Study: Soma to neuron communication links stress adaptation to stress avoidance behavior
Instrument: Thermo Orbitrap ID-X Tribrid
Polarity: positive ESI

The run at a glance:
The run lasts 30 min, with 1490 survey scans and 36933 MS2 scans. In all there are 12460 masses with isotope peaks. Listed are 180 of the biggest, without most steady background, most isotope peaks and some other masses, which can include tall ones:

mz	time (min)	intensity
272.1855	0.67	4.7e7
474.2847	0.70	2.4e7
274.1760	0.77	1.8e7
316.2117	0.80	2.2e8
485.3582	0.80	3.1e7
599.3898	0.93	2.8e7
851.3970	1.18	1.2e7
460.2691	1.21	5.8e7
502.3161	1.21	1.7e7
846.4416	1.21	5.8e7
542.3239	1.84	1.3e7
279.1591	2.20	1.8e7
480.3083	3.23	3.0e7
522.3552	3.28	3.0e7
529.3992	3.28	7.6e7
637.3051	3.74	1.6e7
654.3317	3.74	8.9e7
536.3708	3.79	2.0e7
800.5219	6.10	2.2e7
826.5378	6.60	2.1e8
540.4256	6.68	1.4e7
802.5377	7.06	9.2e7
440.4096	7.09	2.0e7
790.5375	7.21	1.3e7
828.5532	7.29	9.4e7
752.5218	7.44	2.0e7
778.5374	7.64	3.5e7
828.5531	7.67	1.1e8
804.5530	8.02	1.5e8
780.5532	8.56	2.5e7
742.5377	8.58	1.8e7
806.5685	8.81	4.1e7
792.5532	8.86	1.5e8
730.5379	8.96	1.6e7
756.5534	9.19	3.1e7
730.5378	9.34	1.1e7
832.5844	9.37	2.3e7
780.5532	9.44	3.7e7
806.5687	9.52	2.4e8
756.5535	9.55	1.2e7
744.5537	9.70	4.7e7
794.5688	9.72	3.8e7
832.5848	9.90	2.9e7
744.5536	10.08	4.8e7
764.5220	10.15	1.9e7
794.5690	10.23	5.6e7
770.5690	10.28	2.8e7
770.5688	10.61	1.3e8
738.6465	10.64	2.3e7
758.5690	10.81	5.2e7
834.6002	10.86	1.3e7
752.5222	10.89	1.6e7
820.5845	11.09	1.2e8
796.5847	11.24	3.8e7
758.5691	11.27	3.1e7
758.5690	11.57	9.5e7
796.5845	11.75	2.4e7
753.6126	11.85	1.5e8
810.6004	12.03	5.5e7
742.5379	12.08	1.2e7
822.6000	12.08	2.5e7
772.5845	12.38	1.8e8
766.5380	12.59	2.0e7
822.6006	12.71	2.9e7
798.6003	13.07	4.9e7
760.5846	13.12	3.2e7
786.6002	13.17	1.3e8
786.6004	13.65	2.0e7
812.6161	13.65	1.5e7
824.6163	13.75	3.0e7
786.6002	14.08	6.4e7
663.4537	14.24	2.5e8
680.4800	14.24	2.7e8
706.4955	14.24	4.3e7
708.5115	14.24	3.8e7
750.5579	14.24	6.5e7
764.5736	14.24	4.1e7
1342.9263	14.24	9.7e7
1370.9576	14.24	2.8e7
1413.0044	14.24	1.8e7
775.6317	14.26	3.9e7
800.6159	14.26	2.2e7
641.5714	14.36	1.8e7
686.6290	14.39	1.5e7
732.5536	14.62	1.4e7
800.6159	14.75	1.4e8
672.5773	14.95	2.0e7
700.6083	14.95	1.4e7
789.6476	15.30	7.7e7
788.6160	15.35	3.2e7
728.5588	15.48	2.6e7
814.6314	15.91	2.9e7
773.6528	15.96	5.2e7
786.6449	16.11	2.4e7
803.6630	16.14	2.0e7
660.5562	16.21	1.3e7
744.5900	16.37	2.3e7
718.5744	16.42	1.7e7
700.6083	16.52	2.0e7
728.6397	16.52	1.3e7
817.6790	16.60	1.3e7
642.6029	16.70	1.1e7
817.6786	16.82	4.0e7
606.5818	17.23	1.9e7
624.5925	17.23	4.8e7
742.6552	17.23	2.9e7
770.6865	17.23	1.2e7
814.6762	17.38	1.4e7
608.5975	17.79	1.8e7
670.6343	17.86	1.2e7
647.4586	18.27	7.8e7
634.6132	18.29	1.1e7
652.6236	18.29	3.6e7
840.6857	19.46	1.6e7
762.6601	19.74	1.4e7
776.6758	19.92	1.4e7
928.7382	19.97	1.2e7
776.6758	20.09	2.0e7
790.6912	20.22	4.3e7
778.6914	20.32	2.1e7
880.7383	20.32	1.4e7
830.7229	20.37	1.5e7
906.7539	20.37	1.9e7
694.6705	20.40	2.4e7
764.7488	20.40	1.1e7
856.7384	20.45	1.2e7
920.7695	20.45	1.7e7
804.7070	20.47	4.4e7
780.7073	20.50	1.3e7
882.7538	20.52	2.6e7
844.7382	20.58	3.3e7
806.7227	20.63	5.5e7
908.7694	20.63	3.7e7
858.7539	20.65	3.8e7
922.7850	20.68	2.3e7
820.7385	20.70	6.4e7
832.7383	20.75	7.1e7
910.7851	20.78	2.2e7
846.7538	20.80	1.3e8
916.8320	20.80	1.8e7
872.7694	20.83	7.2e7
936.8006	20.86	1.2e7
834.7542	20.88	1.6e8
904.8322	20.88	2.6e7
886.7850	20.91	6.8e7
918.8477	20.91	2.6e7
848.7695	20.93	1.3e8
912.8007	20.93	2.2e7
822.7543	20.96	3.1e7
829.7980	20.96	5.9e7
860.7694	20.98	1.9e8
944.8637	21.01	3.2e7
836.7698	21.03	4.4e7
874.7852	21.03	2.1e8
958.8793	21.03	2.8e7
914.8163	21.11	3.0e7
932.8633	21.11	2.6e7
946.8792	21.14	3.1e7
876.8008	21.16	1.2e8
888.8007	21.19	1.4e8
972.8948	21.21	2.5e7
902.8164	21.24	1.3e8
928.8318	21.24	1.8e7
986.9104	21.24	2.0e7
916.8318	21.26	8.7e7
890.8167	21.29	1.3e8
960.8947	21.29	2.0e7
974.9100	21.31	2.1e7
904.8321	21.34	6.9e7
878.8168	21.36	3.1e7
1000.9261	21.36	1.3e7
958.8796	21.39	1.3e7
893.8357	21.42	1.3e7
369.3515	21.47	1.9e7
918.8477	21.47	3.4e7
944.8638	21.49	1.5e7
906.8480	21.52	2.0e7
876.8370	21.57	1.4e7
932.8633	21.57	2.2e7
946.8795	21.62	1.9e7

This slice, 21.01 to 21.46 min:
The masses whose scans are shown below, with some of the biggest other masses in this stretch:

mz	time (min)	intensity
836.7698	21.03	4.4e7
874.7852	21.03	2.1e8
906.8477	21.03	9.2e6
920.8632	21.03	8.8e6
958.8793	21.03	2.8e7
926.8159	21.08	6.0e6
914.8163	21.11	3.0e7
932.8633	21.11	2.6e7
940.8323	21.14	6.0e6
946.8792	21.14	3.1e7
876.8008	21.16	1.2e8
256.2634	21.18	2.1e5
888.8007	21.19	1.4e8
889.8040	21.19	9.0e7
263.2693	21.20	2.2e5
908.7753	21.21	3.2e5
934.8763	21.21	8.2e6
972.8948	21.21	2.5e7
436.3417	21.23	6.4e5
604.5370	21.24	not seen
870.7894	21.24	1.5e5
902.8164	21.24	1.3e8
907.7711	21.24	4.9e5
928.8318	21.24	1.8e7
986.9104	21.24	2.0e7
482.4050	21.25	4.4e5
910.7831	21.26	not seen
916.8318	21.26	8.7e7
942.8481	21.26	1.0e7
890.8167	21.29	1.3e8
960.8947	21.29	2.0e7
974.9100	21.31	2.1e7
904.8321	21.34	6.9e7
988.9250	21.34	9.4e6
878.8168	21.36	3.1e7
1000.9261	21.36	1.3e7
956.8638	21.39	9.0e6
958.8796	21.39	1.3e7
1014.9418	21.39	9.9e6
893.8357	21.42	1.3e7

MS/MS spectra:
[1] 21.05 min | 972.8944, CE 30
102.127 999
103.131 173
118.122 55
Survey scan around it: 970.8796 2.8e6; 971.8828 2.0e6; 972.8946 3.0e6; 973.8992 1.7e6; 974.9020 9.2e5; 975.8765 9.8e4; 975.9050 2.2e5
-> Best ion formula, uncertain: C62H118NO6+. A better scan would help confirm this. Estimated probability 0.70.

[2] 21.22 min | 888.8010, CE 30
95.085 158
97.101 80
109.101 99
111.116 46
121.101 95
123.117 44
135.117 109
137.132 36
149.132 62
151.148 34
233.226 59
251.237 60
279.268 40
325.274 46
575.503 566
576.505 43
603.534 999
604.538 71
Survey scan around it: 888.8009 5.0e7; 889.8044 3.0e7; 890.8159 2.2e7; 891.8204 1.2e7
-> triacylglycerol; TG 53:3; C56H102O6; [M+NH4]+.
Peaks:
95.085 = C7H11+
97.101 = C7H13+
109.101 = C8H13+
111.116 = C8H15+
121.101 = C9H13+
123.117 = C9H15+
135.117 = C10H15+
149.132 = C11H17+
233.226 = C17H29+
251.237 = C17H31O+
279.268 = C19H35O+
325.274 = C20H37O3+
575.503 = C37H67O4+
603.534 = C39H71O4+

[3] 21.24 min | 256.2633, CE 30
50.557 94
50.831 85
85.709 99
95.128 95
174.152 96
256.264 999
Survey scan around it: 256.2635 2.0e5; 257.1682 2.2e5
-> Best ion formula, uncertain: C16H34NO+. May be an in-source fragment.

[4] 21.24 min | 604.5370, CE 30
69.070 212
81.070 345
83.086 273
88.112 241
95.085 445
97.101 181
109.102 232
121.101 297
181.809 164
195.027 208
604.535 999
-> Best ion formula, uncertain: C39H71O4+.

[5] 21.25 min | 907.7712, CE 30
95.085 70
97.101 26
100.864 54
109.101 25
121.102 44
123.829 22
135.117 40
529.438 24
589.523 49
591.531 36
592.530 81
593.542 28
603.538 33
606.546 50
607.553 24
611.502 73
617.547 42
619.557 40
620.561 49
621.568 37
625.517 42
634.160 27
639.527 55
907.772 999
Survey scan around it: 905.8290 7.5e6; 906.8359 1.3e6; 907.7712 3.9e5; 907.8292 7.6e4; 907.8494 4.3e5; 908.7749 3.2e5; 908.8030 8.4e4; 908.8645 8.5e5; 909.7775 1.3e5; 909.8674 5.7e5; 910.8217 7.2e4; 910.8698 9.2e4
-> Ion formula C57H104NaO6+; adduct and structure open. This ion alone may not settle the call. The spectrum may be mixed.

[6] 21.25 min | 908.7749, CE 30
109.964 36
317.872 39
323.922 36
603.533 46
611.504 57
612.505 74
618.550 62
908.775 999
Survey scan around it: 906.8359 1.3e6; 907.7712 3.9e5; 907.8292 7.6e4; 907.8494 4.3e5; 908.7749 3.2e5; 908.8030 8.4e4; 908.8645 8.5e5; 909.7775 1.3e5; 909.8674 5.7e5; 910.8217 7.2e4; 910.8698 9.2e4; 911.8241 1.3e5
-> Best ion formula, uncertain: C57H104NaO6+. The selected precursor is its M+1 isotope peak. The spectrum may be mixed.

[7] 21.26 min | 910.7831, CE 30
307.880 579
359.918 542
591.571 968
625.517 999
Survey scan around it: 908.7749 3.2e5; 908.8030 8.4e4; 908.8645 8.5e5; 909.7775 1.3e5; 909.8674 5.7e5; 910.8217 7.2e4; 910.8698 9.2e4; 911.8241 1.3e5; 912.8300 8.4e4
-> Ion formula C56H105NNaO6+; adduct and structure open. This ion alone may not settle the call. Estimated probability 0.97.
Peaks:
591.571 = C39H75O3+
625.517 = C39H70NaO4+

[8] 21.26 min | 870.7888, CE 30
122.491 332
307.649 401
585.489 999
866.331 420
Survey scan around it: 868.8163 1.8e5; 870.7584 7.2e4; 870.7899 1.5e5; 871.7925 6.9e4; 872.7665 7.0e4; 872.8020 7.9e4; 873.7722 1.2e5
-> Best ion formula, uncertain: C54H105NNaO5+. This ion alone may not settle the call.

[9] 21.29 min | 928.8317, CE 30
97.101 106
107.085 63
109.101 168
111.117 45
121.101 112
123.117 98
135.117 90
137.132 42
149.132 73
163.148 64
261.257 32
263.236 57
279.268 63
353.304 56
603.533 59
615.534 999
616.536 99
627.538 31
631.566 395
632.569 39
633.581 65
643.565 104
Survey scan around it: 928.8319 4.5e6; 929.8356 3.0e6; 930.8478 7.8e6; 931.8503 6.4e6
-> [M+NH4]+ of TG 56:4, C59H106O6 (rule-based lipid annotation).
Peaks:
97.101 = C7H13+
107.085 = C8H11+
109.101 = C8H13+
111.117 = C8H15+
121.101 = C9H13+
123.117 = C9H15+
135.117 = C10H15+
137.132 = C10H17+
149.132 = C11H17+
163.148 = C12H19+
263.236 = C18H31O+
279.268 = C19H35O+
353.304 = C22H41O3+
603.533 = C39H71O4+
615.534 = C40H71O4+
631.566 = C41H75O4+
633.581 = C41H77O4+
643.565 = C42H75O4+

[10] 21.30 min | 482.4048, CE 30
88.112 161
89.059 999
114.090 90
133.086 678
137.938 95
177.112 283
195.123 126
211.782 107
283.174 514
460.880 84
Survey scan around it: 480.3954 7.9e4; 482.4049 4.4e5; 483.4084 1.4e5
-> C25H56NO7+; most likely C25H52O7 as [M+NH4]+. No structure assigned. Estimated probability 0.92. Likely class: Organooxygen compounds.
Peaks:
195.123 = C8H19O5+
283.174 = C12H27O7+
Ranked candidates for C25H52O7 [M+NH4]+:
CCCCCCCCCCCCCOCCOCCOCCOCCOCCOCCO, p=0.28
CCCCCCCCCCCC(C)OCCOCCOCCOCCOCCOCCO (in silico), p=0.06
none of these, p=0.66

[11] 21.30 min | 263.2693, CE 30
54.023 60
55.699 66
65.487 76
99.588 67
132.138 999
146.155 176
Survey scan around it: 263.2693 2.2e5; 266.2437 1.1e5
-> Best ion formula, uncertain: C14H35N2O2+. A better scan would help confirm this. Estimated probability 0.79.
Peaks:
132.138 = C7H18NO+
146.155 = C8H20NO+

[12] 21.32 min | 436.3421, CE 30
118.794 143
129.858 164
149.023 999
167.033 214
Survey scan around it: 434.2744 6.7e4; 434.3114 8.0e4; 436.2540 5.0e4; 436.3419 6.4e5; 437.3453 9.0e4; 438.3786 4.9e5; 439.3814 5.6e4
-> Ion formula C26H46NO4+; adduct and structure open. Estimated probability 0.92. Likely class: Benzene and substituted derivatives.
Peaks:
149.023 = C8H5O3+
167.033 = C8H7O4+
Ranked candidates for C26H42O4 [M+NH4]+:
Dinonyl phthalate, CCCCCCCCCOC(=O)c1ccccc1C(=O)OCCCCCCCCC, p=0.18
2-octadecoxycarbonylbenzoic acid, CCCCCCCCCCCCCCCCCCOC(=O)c1ccccc1C(=O)O, p=0.05
Octyl decyl phthalate, CCCCCCCCCCOC(=O)c1ccccc1C(=O)OCCCCCCCC, p=0.04
bis(2-ethylheptyl) benzene-1,2-dicarboxylate, CCCCCC(CC)COC(=O)c1ccccc1C(=O)OCC(CC)CCCCC, p=0.03
none of these, p=0.70

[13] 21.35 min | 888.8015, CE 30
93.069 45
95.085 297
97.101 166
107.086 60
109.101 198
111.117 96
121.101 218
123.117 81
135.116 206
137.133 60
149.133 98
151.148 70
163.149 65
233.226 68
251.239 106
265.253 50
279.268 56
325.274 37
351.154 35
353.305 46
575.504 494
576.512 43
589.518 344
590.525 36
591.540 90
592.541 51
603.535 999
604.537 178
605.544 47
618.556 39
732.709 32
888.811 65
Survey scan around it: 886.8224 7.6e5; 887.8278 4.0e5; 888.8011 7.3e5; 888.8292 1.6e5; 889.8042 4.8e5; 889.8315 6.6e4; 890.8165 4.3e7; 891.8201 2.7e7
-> Lipid: TG 53:3 (C56H102O6, [M+NH4]+).
Peaks:
93.069 = C7H9+
95.085 = C7H11+
97.101 = C7H13+
107.086 = C8H11+
109.101 = C8H13+
111.117 = C8H15+
121.101 = C9H13+
123.117 = C9H15+
135.116 = C10H15+
137.133 = C10H17+
149.133 = C11H17+
151.148 = C11H19+
163.149 = C12H19+
233.226 = C17H29+
279.268 = C19H35O+
353.305 = C22H41O3+
575.504 = C37H67O4+
589.518 = C38H69O4+
603.535 = C39H71O4+

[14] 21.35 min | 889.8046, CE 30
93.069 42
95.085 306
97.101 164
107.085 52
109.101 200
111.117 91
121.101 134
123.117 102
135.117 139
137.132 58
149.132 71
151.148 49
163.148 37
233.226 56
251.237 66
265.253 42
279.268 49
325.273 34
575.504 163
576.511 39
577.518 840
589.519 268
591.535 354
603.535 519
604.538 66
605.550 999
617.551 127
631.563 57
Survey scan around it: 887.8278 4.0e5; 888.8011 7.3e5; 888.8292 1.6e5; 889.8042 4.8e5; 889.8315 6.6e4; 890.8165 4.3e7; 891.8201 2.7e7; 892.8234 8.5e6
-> Best ion formula, uncertain: C56H106NO6+.

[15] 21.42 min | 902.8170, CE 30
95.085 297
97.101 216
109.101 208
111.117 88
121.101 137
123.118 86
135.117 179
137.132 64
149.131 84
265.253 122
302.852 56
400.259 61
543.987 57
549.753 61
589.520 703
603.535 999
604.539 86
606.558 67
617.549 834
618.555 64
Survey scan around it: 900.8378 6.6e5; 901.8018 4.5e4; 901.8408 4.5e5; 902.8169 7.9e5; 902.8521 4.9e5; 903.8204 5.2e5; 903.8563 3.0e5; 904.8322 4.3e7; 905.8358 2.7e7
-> Lipid: TG 54:3 (C57H104O6, [M+NH4]+). Sum composition; the individual chains are not resolved.
Peaks:
95.085 = C7H11+
97.101 = C7H13+
109.101 = C8H13+
111.117 = C8H15+
121.101 = C9H13+
123.118 = C9H15+
135.117 = C10H15+
137.132 = C10H17+
149.131 = C11H17+
265.253 = C18H33O+
603.535 = C39H71O4+
617.549 = C40H73O4+

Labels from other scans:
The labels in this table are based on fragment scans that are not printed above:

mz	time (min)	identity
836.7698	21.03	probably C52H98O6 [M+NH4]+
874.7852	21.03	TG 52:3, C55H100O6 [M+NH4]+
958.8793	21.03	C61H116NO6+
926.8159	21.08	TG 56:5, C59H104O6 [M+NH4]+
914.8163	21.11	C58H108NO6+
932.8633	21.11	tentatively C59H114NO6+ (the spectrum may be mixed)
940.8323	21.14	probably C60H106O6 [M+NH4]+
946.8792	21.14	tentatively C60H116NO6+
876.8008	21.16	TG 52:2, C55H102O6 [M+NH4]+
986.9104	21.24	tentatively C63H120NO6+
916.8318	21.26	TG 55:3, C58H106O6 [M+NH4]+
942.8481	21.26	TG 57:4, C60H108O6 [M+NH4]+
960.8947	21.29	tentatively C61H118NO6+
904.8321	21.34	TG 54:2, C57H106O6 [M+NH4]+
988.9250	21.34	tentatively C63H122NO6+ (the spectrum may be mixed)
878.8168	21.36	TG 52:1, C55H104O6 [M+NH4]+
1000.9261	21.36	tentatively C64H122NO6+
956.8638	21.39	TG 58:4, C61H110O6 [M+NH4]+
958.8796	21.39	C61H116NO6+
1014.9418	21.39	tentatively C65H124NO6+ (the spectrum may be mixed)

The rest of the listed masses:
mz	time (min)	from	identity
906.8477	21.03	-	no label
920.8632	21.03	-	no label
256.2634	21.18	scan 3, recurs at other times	tentatively C16H34NO+ (perhaps background, or a peak's tail)
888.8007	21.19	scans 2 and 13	TG 53:3, C56H102O6 [M+NH4]+
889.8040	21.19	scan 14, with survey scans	probably an isotope peak of 888.8007
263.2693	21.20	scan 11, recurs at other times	tentatively C14H35N2O2+ (perhaps background, or a peak's tail)
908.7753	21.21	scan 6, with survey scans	probably an isotope peak of 907.7711
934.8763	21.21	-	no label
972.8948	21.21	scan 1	tentatively C62H118NO6+
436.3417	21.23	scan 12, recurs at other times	C26H46NO4+ (perhaps background, or a peak's tail)
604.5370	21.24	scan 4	perhaps an isotope peak of C39H71O4+ (not in the survey scan, so doubtful)
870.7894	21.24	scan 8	tentatively C54H105NNaO5+
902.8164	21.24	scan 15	TG 54:3, C57H104O6 [M+NH4]+
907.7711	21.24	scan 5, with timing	probably [M+Na]+ of the molecule that gives 902.8164 (TG 54:3)
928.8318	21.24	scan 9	TG 56:4, C59H106O6 [M+NH4]+
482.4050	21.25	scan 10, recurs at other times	probably C25H52O7 [M+NH4]+ (perhaps background, or a peak's tail)
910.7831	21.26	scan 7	probably C56H105NNaO6+ (not in the survey scan, so doubtful)
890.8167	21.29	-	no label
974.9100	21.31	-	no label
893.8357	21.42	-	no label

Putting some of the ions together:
- At 21.24 min, 2 masses probably come from one molecule, TG 54:3 (C57H104O6): 902.8164 [M+NH4]+ and 907.7711 [M+Na]+.